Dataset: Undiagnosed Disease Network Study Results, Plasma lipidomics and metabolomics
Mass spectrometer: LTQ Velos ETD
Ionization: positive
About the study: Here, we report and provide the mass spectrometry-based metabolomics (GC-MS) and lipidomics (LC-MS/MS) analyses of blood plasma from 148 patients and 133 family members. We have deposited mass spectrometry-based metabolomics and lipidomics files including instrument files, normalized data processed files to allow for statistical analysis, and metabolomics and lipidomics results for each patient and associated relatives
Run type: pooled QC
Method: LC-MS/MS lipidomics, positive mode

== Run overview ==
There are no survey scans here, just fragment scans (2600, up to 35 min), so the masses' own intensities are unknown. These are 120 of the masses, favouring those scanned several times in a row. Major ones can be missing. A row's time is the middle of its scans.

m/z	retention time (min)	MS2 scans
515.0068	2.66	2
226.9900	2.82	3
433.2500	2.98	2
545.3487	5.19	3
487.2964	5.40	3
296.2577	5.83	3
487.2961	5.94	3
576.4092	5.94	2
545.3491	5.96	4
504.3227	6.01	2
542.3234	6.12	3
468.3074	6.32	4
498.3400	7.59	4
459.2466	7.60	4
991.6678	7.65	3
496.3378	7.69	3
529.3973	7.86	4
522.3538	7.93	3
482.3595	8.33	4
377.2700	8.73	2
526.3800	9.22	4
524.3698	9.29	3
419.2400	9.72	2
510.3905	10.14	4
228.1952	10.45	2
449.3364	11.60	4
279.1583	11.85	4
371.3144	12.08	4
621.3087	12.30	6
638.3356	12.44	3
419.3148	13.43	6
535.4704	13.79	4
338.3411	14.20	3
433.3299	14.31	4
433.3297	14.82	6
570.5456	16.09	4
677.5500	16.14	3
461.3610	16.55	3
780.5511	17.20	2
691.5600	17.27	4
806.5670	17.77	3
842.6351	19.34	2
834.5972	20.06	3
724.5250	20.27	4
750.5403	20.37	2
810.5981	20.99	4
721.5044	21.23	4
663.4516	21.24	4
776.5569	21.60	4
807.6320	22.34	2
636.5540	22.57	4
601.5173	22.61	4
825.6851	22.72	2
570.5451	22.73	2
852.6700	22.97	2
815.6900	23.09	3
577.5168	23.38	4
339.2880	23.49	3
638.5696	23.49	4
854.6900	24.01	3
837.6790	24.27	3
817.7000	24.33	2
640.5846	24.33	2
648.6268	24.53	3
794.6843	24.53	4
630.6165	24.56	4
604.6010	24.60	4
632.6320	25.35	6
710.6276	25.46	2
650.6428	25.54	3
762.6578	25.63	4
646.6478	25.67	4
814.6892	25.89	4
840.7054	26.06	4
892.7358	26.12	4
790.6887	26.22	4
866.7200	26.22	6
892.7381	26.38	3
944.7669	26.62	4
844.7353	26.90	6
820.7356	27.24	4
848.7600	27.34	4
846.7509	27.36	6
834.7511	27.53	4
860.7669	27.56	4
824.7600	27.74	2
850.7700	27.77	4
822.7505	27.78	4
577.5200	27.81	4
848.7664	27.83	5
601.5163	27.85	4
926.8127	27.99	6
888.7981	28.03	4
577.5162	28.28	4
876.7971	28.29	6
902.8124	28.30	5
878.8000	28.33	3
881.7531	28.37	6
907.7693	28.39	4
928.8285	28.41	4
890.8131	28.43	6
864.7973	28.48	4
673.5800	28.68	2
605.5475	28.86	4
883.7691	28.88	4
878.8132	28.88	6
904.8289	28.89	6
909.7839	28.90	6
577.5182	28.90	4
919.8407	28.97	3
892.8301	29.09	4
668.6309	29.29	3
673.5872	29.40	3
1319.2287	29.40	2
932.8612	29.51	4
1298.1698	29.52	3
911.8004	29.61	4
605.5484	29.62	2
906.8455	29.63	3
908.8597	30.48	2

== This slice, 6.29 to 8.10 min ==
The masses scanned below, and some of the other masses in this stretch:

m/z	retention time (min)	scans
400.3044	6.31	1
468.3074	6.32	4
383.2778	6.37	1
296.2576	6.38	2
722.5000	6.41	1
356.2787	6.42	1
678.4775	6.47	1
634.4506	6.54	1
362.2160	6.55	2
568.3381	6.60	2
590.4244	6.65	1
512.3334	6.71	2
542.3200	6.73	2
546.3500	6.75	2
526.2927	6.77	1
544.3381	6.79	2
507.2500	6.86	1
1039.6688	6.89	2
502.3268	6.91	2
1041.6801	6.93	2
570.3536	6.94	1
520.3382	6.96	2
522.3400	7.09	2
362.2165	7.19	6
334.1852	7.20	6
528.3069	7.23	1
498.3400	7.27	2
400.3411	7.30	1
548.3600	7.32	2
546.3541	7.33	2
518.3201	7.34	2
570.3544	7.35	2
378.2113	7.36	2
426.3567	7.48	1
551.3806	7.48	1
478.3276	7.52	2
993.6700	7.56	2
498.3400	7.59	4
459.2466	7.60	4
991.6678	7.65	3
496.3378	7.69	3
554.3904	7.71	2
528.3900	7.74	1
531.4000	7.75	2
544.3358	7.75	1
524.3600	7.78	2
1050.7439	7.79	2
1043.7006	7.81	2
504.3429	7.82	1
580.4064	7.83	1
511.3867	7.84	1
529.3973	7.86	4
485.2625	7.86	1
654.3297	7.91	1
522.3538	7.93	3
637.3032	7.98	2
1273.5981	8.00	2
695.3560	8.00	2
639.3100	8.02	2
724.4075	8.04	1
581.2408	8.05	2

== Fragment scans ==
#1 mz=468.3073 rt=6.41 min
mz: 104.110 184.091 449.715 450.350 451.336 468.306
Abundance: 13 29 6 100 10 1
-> Ion formula C22H47NO7P+; adduct and structure open. A better scan would help confirm this. Much of the strong signal is not assigned to this ion.

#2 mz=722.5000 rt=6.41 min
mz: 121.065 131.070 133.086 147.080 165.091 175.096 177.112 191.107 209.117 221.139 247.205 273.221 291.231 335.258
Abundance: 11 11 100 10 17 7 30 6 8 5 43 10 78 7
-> [M+NH4]+ of C37H68O12; a weak lead is CCCCCCCCCc1ccc(OCCOCCOCCOCCOCCOCCOCCOCCOCCOCCOCCO)cc1 or something close to it. Confidence 0.53.
Assigned peaks:
m/z 121.065 C8H9O+
m/z 131.070 C6H11O3+
m/z 133.086 C6H13O3+
m/z 147.080 C10H11O+
m/z 165.091 C10H13O2+
m/z 175.096 C8H15O4+
m/z 177.112 C8H17O4+
m/z 191.107 C12H15O2+
m/z 209.117 C12H17O3+
m/z 221.139 C10H21O5+
m/z 247.205 C17H27O+
m/z 273.221 C19H29O+
m/z 291.231 C19H31O2+
m/z 335.258 C21H35O3+
Possible structures for C37H68O12 [M+NH4]+ (probability):
CCCCCCCCCc1ccc(OCCOCCOCCOCCOCCOCCOCCOCCOCCOCCOCCO)cc1: 39%
CCCCCCC(C)(C)c1ccc(OCCOCCOCCOCCOCCOCCOCCOCCOCCOCCOCCO)cc1: 5%
CCC(C)CCC(CC)c1ccc(OCCOCCOCCOCCOCCOCCOCCOCCOCCOCCOCCO)cc1: 5%
CCCCCC(C)(CC)c1ccc(OCCOCCOCCOCCOCCOCCOCCOCCOCCOCCOCCO)cc1: 4%
other: 47%

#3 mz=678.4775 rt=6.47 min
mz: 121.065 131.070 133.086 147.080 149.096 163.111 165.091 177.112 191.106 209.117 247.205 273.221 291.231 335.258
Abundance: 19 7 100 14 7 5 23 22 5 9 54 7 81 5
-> [M+NH4]+ of C35H64O11; a weak lead is CCCCCCCCCc1ccc(OCCOCCOCCOCCOCCOCCOCCOCCOCCOCCO)cc1 or something close to it. Confidence 0.53.
Assigned peaks:
m/z 121.065 C8H9O+
m/z 131.070 C6H11O3+
m/z 133.086 C6H13O3+
m/z 147.080 C10H11O+
m/z 149.096 C10H13O+
m/z 163.111 C11H15O+
m/z 165.091 C10H13O2+
m/z 177.112 C8H17O4+
m/z 191.106 C12H15O2+
m/z 209.117 C12H17O3+
m/z 247.205 C17H27O+
m/z 273.221 C19H29O+
m/z 291.231 C19H31O2+
m/z 335.258 C21H35O3+
Possible structures for C35H64O11 [M+NH4]+ (probability):
CCCCCCCCCc1ccc(OCCOCCOCCOCCOCCOCCOCCOCCOCCOCCO)cc1: 34%
CC(C)CC(C)CC(C)c1ccc(OCCOCCOCCOCCOCCOCCOCCOCCOCCOCCO)cc1: 6%
CCC(C)CCC(CC)c1ccc(OCCOCCOCCOCCOCCOCCOCCOCCOCCOCCO)cc1: 6%
CCCCCCC(C)(C)c1ccc(OCCOCCOCCOCCOCCOCCOCCOCCOCCOCCO)cc1: 4%
CC(C)CCCCCCc1ccc(OCCOCCOCCOCCOCCOCCOCCOCCOCCOCCO)cc1: 3%
other: 47%

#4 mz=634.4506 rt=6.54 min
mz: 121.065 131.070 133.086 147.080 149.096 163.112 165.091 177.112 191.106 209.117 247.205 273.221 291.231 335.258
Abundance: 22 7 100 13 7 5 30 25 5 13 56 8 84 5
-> Tentatively Nonoxynol-9, CCCCCCCCCc1ccc(OCCOCCOCCOCCOCCOCCOCCOCCOCCO)cc1 (C33H60O10, [M+NH4]+). Confidence 0.52. Class: Phenol ethers.
Assigned peaks:
m/z 121.065 C8H9O+
m/z 131.070 C6H11O3+
m/z 133.086 C6H13O3+
m/z 147.080 C10H11O+
m/z 149.096 C10H13O+
m/z 163.112 C11H15O+
m/z 165.091 C10H13O2+
m/z 177.112 C8H17O4+
m/z 191.106 C12H15O2+
m/z 209.117 C12H17O3+
m/z 247.205 C17H27O+
m/z 273.221 C19H29O+
m/z 291.231 C19H31O2+
m/z 335.258 C21H35O3+
Possible structures for C33H60O10 [M+NH4]+ (probability):
Nonoxynol-9, CCCCCCCCCc1ccc(OCCOCCOCCOCCOCCOCCOCCOCCOCCO)cc1: 52%
CCC(C)CCC(CC)c1ccc(OCCOCCOCCOCCOCCOCCOCCOCCOCCO)cc1: 7%
CCC(C)CC(C)(CC)c1ccc(OCCOCCOCCOCCOCCOCCOCCOCCOCCO)cc1: 6%
CCCCCCC(C)(C)c1ccc(OCCOCCOCCOCCOCCOCCOCCOCCOCCO)cc1: 5%
other: 30%

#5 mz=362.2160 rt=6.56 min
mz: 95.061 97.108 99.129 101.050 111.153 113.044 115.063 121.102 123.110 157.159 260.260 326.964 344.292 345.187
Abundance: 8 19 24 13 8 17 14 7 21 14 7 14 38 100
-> Ion formula C17H32NO7+; adduct and structure open. A better scan would help confirm this.

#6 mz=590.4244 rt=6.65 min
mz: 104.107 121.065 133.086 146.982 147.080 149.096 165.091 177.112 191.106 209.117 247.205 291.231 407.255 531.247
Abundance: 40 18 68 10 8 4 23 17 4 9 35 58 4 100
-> Ion formula C31H60NO9+; adduct and structure open. Confidence 0.98. Class: Phenol ethers.
Assigned peaks:
m/z 121.065 C8H9O+
m/z 147.080 C10H11O+
m/z 149.096 C10H13O+
m/z 165.091 C10H13O2+
m/z 209.117 C12H17O3+
m/z 247.205 C17H27O+
m/z 291.231 C19H31O2+

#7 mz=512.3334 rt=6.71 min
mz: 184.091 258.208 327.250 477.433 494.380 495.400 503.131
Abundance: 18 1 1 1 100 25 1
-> Ion formula C24H51NO8P+; adduct and structure open. A better scan would help confirm this. Much of the strong signal is not assigned to this ion.

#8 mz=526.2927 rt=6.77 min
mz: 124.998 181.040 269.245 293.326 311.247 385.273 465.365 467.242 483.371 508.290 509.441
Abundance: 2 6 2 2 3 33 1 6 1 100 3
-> Best ion formula, uncertain: C30H36N7O2+. A better scan would help confirm this.

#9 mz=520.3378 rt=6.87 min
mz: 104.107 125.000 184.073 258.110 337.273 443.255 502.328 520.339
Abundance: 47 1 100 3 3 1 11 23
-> Fragments are those of a lysophosphatidylcholine. Mass fits LPC 18:2, C26H50NO7P, as [M+H]+.
Assigned peaks:
m/z 104.107 C5H14NO+
m/z 184.073 C5H15NO4P+
m/z 502.328 C26H49NO6P+ (loss of H2O)
m/z 520.339 precursor

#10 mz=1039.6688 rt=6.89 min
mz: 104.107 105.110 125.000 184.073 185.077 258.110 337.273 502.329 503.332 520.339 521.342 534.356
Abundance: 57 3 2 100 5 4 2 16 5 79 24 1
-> Comes out with scan 9, and the two masses fit one molecule, C26H50NO7P, as [M+H]+ there and [2M+H]+ here. So this ion is probably C52H101N2O14P2+.
Assigned peaks:
m/z 104.107 C5H14NO+
m/z 184.073 C5H15NO4P+

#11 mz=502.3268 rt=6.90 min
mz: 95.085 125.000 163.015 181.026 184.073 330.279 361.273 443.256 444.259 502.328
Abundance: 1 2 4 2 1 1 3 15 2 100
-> Best ion formula, uncertain: C26H49NO6P+. Confidence 0.88.
Assigned peaks:
m/z 125.000 C2H6O4P+
m/z 163.015 C5H8O4P+
m/z 181.026 C5H10O5P+
m/z 184.073 C5H15NO4P+
m/z 361.273 C23H37O3+
m/z 443.256 C23H40O6P+ (loss of C3H9N)
m/z 502.328 precursor

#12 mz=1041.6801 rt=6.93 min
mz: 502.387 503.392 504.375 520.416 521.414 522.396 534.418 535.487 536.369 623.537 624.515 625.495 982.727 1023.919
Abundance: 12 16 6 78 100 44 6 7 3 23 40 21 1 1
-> Best ion formula, uncertain: C52H101N2O14P2+. What was isolated is the M+2 isotope of that ion.

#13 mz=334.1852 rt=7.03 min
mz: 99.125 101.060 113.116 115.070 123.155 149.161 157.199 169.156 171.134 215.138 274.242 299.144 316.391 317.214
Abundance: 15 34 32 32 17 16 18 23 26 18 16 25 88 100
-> Ion formula C15H28NO7+; adduct and structure open. A better scan would help confirm this.

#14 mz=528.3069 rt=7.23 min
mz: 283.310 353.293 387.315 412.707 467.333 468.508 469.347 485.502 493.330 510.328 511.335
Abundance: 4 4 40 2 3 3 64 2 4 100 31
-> Ion formula C27H47NO7P+; adduct and structure open. A better scan would help confirm this.

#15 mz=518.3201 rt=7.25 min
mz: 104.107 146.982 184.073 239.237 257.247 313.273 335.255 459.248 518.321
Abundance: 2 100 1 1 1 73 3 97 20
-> A weak lead: LPC 16:0, C24H50NO7P, [M+Na]+. Confidence 0.64.
Assigned peaks:
m/z 146.982 C2H5NaO4P+
m/z 313.273 C19H37O3+
m/z 459.248 C21H41NaO7P+ (loss of C3H9N)
m/z 518.321 precursor

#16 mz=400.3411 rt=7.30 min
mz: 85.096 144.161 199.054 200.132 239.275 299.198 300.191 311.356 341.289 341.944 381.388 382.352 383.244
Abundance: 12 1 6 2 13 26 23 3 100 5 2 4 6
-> Ion formula C23H46NO4+; adduct and structure open. A better scan would help confirm this. Much of the strong signal is not assigned to this ion.

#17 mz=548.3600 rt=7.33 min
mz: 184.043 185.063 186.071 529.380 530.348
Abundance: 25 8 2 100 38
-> Ion formula C28H53NO7P+; adduct and structure open. What was isolated is the M+2 isotope of that ion.

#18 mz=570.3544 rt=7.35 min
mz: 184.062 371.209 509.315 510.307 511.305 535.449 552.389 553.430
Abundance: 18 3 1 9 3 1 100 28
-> Ion formula C30H53NO7P+; adduct and structure open. A better scan would help confirm this. Much of the strong signal is not assigned to this ion.

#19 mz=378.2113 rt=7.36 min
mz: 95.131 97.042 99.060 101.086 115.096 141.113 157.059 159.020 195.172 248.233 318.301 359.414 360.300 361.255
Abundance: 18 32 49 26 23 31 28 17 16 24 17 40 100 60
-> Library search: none. No formula scored well. Low-mass fragments fit 141.113 C6H13N4+.

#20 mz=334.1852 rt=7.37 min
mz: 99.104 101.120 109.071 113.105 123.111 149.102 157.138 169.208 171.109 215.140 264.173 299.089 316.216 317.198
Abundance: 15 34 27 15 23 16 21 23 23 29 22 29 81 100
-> Ion formula C15H28NO7+; adduct and structure open. A better scan would help confirm this. Much of the strong signal is not assigned to this ion.

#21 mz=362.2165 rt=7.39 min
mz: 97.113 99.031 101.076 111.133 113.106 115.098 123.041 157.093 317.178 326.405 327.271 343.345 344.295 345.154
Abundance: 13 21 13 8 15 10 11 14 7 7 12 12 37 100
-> Ion formula C17H32NO7+; adduct and structure open. A better scan would help confirm this. Much of the strong signal is not assigned to this ion.

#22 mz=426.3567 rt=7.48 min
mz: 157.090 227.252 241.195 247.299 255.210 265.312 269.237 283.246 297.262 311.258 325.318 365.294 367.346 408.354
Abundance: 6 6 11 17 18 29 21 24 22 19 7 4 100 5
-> Best ion formula, uncertain: C25H48NO4+. A better scan would help confirm this.

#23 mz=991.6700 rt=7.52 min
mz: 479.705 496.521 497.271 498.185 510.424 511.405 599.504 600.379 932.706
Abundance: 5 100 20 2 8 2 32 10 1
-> Ion formula C48H101N2O14P2+; adduct and structure open. A better scan would help confirm this. Confidence 0.95.
Assigned peaks:
m/z 600.379 C28H60NO8P2+

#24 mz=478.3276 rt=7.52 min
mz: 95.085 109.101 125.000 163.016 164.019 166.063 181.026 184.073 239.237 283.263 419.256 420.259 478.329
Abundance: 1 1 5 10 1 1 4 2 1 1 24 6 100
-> Probably LPC O-16:2, C24H48NO6P, as [M+H]+. Confidence 0.74.
Assigned peaks:
m/z 125.000 C2H6O4P+
m/z 163.016 C5H8O4P+
m/z 181.026 C5H10O5P+
m/z 184.073 C5H15NO4P+
m/z 239.237 C16H31O+
m/z 283.263 C18H35O2+ (loss of C6H14NO4P)
m/z 419.256 C21H40O6P+ (loss of C3H9N)
m/z 478.329 precursor

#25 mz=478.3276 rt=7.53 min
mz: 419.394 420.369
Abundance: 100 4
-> Ion formula C24H49NO6P+; adduct and structure open. A better scan would help confirm this.

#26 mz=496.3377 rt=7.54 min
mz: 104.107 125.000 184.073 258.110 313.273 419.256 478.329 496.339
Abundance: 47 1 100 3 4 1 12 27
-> Lipid: LPC 16:0 (C24H50NO7P, [M+H]+). The spectrum gives chain length, not branching or attachment site.
Assigned peaks:
m/z 104.107 C5H14NO+
m/z 184.073 C5H15NO4P+
m/z 478.329 C24H49NO6P+ (loss of H2O)
m/z 496.339 precursor

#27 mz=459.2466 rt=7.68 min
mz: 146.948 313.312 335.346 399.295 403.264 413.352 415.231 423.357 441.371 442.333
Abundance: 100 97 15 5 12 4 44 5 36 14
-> Best ion formula, uncertain: C21H41NaO7P+. A better scan would help confirm this.

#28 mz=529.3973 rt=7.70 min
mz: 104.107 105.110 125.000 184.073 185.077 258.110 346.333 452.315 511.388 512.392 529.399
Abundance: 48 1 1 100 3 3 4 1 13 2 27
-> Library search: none. Tentative formulas, best first: C25H58N2O7P+ 0.18. Neutral losses: H2O to 511.388. Low-mass fragments fit 104.107 C5H14NO+. Possible markers: 104.107 (choline).

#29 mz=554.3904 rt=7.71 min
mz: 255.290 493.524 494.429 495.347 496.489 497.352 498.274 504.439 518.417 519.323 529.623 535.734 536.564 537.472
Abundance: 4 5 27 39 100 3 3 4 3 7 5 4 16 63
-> Best ion formula, uncertain: C26H57N3O7P+. A better scan would help confirm this.

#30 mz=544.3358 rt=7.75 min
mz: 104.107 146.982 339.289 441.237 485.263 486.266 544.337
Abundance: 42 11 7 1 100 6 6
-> [M+Na]+ of LPC 18:1, C26H52NO7P; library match, given at the level the spectrum supports.
Assigned peaks:
m/z 104.107 C5H14NO+
m/z 146.982 C2H5NaO4P+
m/z 339.289 C21H39O3+
m/z 441.237 C21H39NaO6P+ (loss of C5H13NO)
m/z 485.263 C23H43NaO7P+ (loss of C3H9N)
m/z 544.337 precursor

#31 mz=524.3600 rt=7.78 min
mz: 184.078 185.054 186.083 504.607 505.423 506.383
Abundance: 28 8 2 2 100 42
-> Best ion formula, uncertain: C26H53NO7P+. What was isolated is the M+2 isotope of that ion.

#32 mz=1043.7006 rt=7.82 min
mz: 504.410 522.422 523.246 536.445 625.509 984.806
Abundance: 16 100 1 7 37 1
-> Elutes with scan 30, and together they fit one molecule, C26H52NO7P, as [M+Na]+ there and [2M+H]+ here. The ion is then C52H105N2O14P2+.

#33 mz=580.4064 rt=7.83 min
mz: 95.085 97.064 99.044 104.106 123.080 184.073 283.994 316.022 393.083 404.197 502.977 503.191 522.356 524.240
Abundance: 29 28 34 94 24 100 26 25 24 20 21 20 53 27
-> Best ion formula, uncertain: C28H59N3O7P+. A better scan would help confirm this. Confidence 0.72.
Assigned peaks:
m/z 95.085 C7H11+
m/z 97.064 C6H9O+
m/z 99.044 C5H7O2+
m/z 104.106 C5H14NO+
m/z 123.080 C8H11O+
m/z 184.073 C5H15NO4P+
m/z 522.356 C26H53NO7P+ (loss of C2H6N2)

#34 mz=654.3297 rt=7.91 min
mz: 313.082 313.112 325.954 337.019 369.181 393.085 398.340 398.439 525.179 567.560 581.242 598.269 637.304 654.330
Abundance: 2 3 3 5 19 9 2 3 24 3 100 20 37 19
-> Best ion formula, uncertain: C33H54NO8P2+. Confidence 0.58.
Assigned peaks:
m/z 369.181 C19H30O5P+
m/z 393.085 C15H23O8P2+
m/z 525.179 C25H35O8P2+ (loss of C8H19N)
m/z 581.242 C29H43O8P2+ (loss of C4H11N)
m/z 598.269 C29H46NO8P2+ (loss of C4H8)
m/z 637.304 C33H51O8P2+ (loss of NH3)
m/z 654.330 precursor
Possible structures for C33H50O8P2 [M+NH4]+ (probability):
CC(C)(C)c1ccc(OP2(=O)OCC3(CO2)COP(=O)(Oc2ccc(C(C)(C)C)cc2C(C)(C)C)OC3)c(C(C)(C)C)c1: 33%
other: 67%

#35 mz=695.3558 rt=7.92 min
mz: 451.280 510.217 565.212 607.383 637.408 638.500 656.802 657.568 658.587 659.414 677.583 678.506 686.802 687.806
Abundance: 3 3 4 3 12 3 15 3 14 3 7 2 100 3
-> Best ion formula, uncertain: C35H57N2O8P2+. This ion alone may not settle the call. Much of the strong signal is not assigned to this ion.

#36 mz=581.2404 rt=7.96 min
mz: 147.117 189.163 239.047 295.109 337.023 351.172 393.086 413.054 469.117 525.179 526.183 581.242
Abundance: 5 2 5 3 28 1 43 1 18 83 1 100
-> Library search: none. Tentative formulas, best first: C23H42NaO15+ 0.13. Neutral losses: C4H8 to 525.179. Low-mass fragments fit 147.117 C11H15+.

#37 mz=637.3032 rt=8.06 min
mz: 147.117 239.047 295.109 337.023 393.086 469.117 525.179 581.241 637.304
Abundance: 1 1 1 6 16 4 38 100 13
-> Best ion formula, uncertain: C33H51O8P2+. This ion alone may not settle the call. Confidence 0.72.
Assigned peaks:
m/z 337.023 C11H15O8P2+
m/z 393.086 C15H23O8P2+
m/z 469.117 C21H27O8P2+ (loss of C12H24)
m/z 525.179 C25H35O8P2+ (loss of C8H16)
m/z 581.241 C29H43O8P2+ (loss of C4H8)
m/z 637.304 precursor

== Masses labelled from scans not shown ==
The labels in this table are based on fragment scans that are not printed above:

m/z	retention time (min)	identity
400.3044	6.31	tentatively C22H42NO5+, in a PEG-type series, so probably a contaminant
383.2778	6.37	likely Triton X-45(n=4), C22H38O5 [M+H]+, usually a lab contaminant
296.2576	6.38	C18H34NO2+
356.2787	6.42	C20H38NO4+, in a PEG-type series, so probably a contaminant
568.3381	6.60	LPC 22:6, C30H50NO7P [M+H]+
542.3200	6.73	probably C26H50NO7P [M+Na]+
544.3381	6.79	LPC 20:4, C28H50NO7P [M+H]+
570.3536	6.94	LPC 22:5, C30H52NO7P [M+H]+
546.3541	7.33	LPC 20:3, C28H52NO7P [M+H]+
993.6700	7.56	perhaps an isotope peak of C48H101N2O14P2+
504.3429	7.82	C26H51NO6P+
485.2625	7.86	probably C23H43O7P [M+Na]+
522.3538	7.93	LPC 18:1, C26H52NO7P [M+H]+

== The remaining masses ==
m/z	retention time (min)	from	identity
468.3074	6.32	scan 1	probably C22H47NO7P+ (the spectrum may be mixed)
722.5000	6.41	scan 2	tentatively CCCCCCCCCc1ccc(OCCOCCOCCOCCOCCOCCOCCOCCOCCOCCOCCO)cc1 or an isomer, C37H68O12 [M+NH4]+, usually a lab contaminant
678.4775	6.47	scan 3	tentatively CCCCCCCCCc1ccc(OCCOCCOCCOCCOCCOCCOCCOCCOCCOCCO)cc1 or an isomer, C35H64O11 [M+NH4]+, usually a lab contaminant
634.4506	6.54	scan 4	tentatively Nonoxynol-9, C33H60O10 [M+NH4]+, usually a lab contaminant
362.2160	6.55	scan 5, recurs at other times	probably C17H32NO7+ (perhaps background, or a peak's tail)
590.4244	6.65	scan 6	C31H60NO9+
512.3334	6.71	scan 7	probably C24H51NO8P+ (the spectrum may be mixed)
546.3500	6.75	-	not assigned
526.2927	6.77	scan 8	tentatively C30H36N7O2+
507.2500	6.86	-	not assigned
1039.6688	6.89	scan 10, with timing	probably [2M+H]+ of the molecule that gives 520.3382 (LPC 18:2)
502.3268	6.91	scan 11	tentatively C26H49NO6P+
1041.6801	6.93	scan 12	perhaps an isotope peak of C52H101N2O14P2+
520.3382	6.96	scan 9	LPC 18:2, C26H50NO7P [M+H]+
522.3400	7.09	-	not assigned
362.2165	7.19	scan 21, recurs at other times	probably C17H32NO7+ (the spectrum may be mixed) (perhaps background, or a peak's tail)
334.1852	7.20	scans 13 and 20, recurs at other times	probably C15H28NO7+ (perhaps background, or a peak's tail)
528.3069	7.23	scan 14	probably C27H47NO7P+
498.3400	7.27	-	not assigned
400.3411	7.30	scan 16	probably C23H46NO4+ (the spectrum may be mixed)
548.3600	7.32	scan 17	perhaps an isotope peak of C28H53NO7P+
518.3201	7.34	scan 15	tentatively LPC 16:0, C24H50NO7P [M+Na]+
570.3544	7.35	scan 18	probably C30H53NO7P+ (the spectrum may be mixed)
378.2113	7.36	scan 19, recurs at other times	not assigned (perhaps background, or a peak's tail)
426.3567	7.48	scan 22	tentatively C25H48NO4+
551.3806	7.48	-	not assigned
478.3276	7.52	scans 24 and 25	likely LPC O-16:2, C24H48NO6P [M+H]+
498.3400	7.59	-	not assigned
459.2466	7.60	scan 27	tentatively C21H41NaO7P+
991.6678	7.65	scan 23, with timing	probably [2M+H]+ of the molecule that gives 496.3378 (LPC 16:0)
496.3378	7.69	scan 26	LPC 16:0, C24H50NO7P [M+H]+
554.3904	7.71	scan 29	tentatively C26H57N3O7P+
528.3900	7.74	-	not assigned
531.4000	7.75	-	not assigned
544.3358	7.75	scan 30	putatively LPC 18:1, C26H52NO7P [M+Na]+
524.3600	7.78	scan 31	perhaps an isotope peak of C26H53NO7P+
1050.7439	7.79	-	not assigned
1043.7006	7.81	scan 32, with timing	probably [2M+H]+ of the molecule that gives 544.3358 (putatively LPC 18:1)
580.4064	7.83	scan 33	tentatively C28H59N3O7P+
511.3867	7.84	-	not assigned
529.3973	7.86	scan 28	not assigned
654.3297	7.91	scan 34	tentatively C33H54NO8P2+
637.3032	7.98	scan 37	tentatively C33H51O8P2+
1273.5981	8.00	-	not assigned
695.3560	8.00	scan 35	tentatively C35H57N2O8P2+ (the spectrum may be mixed)
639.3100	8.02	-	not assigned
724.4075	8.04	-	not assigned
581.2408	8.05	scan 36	not assigned

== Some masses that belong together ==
- At 6.96 min, 2 masses probably come from one molecule, LPC 18:2 (C26H50NO7P): 520.3382 [M+H]+ and 1039.6688 [2M+H]+.
- At 7.69 min, 2 masses probably come from one molecule, LPC 16:0 (C24H50NO7P): 496.3378 [M+H]+ and 991.6678 [2M+H]+.
- At 7.75 min, 2 masses probably come from one molecule, putatively LPC 18:1 (C26H52NO7P): 544.3358 [M+Na]+ and 1043.7006 [2M+H]+.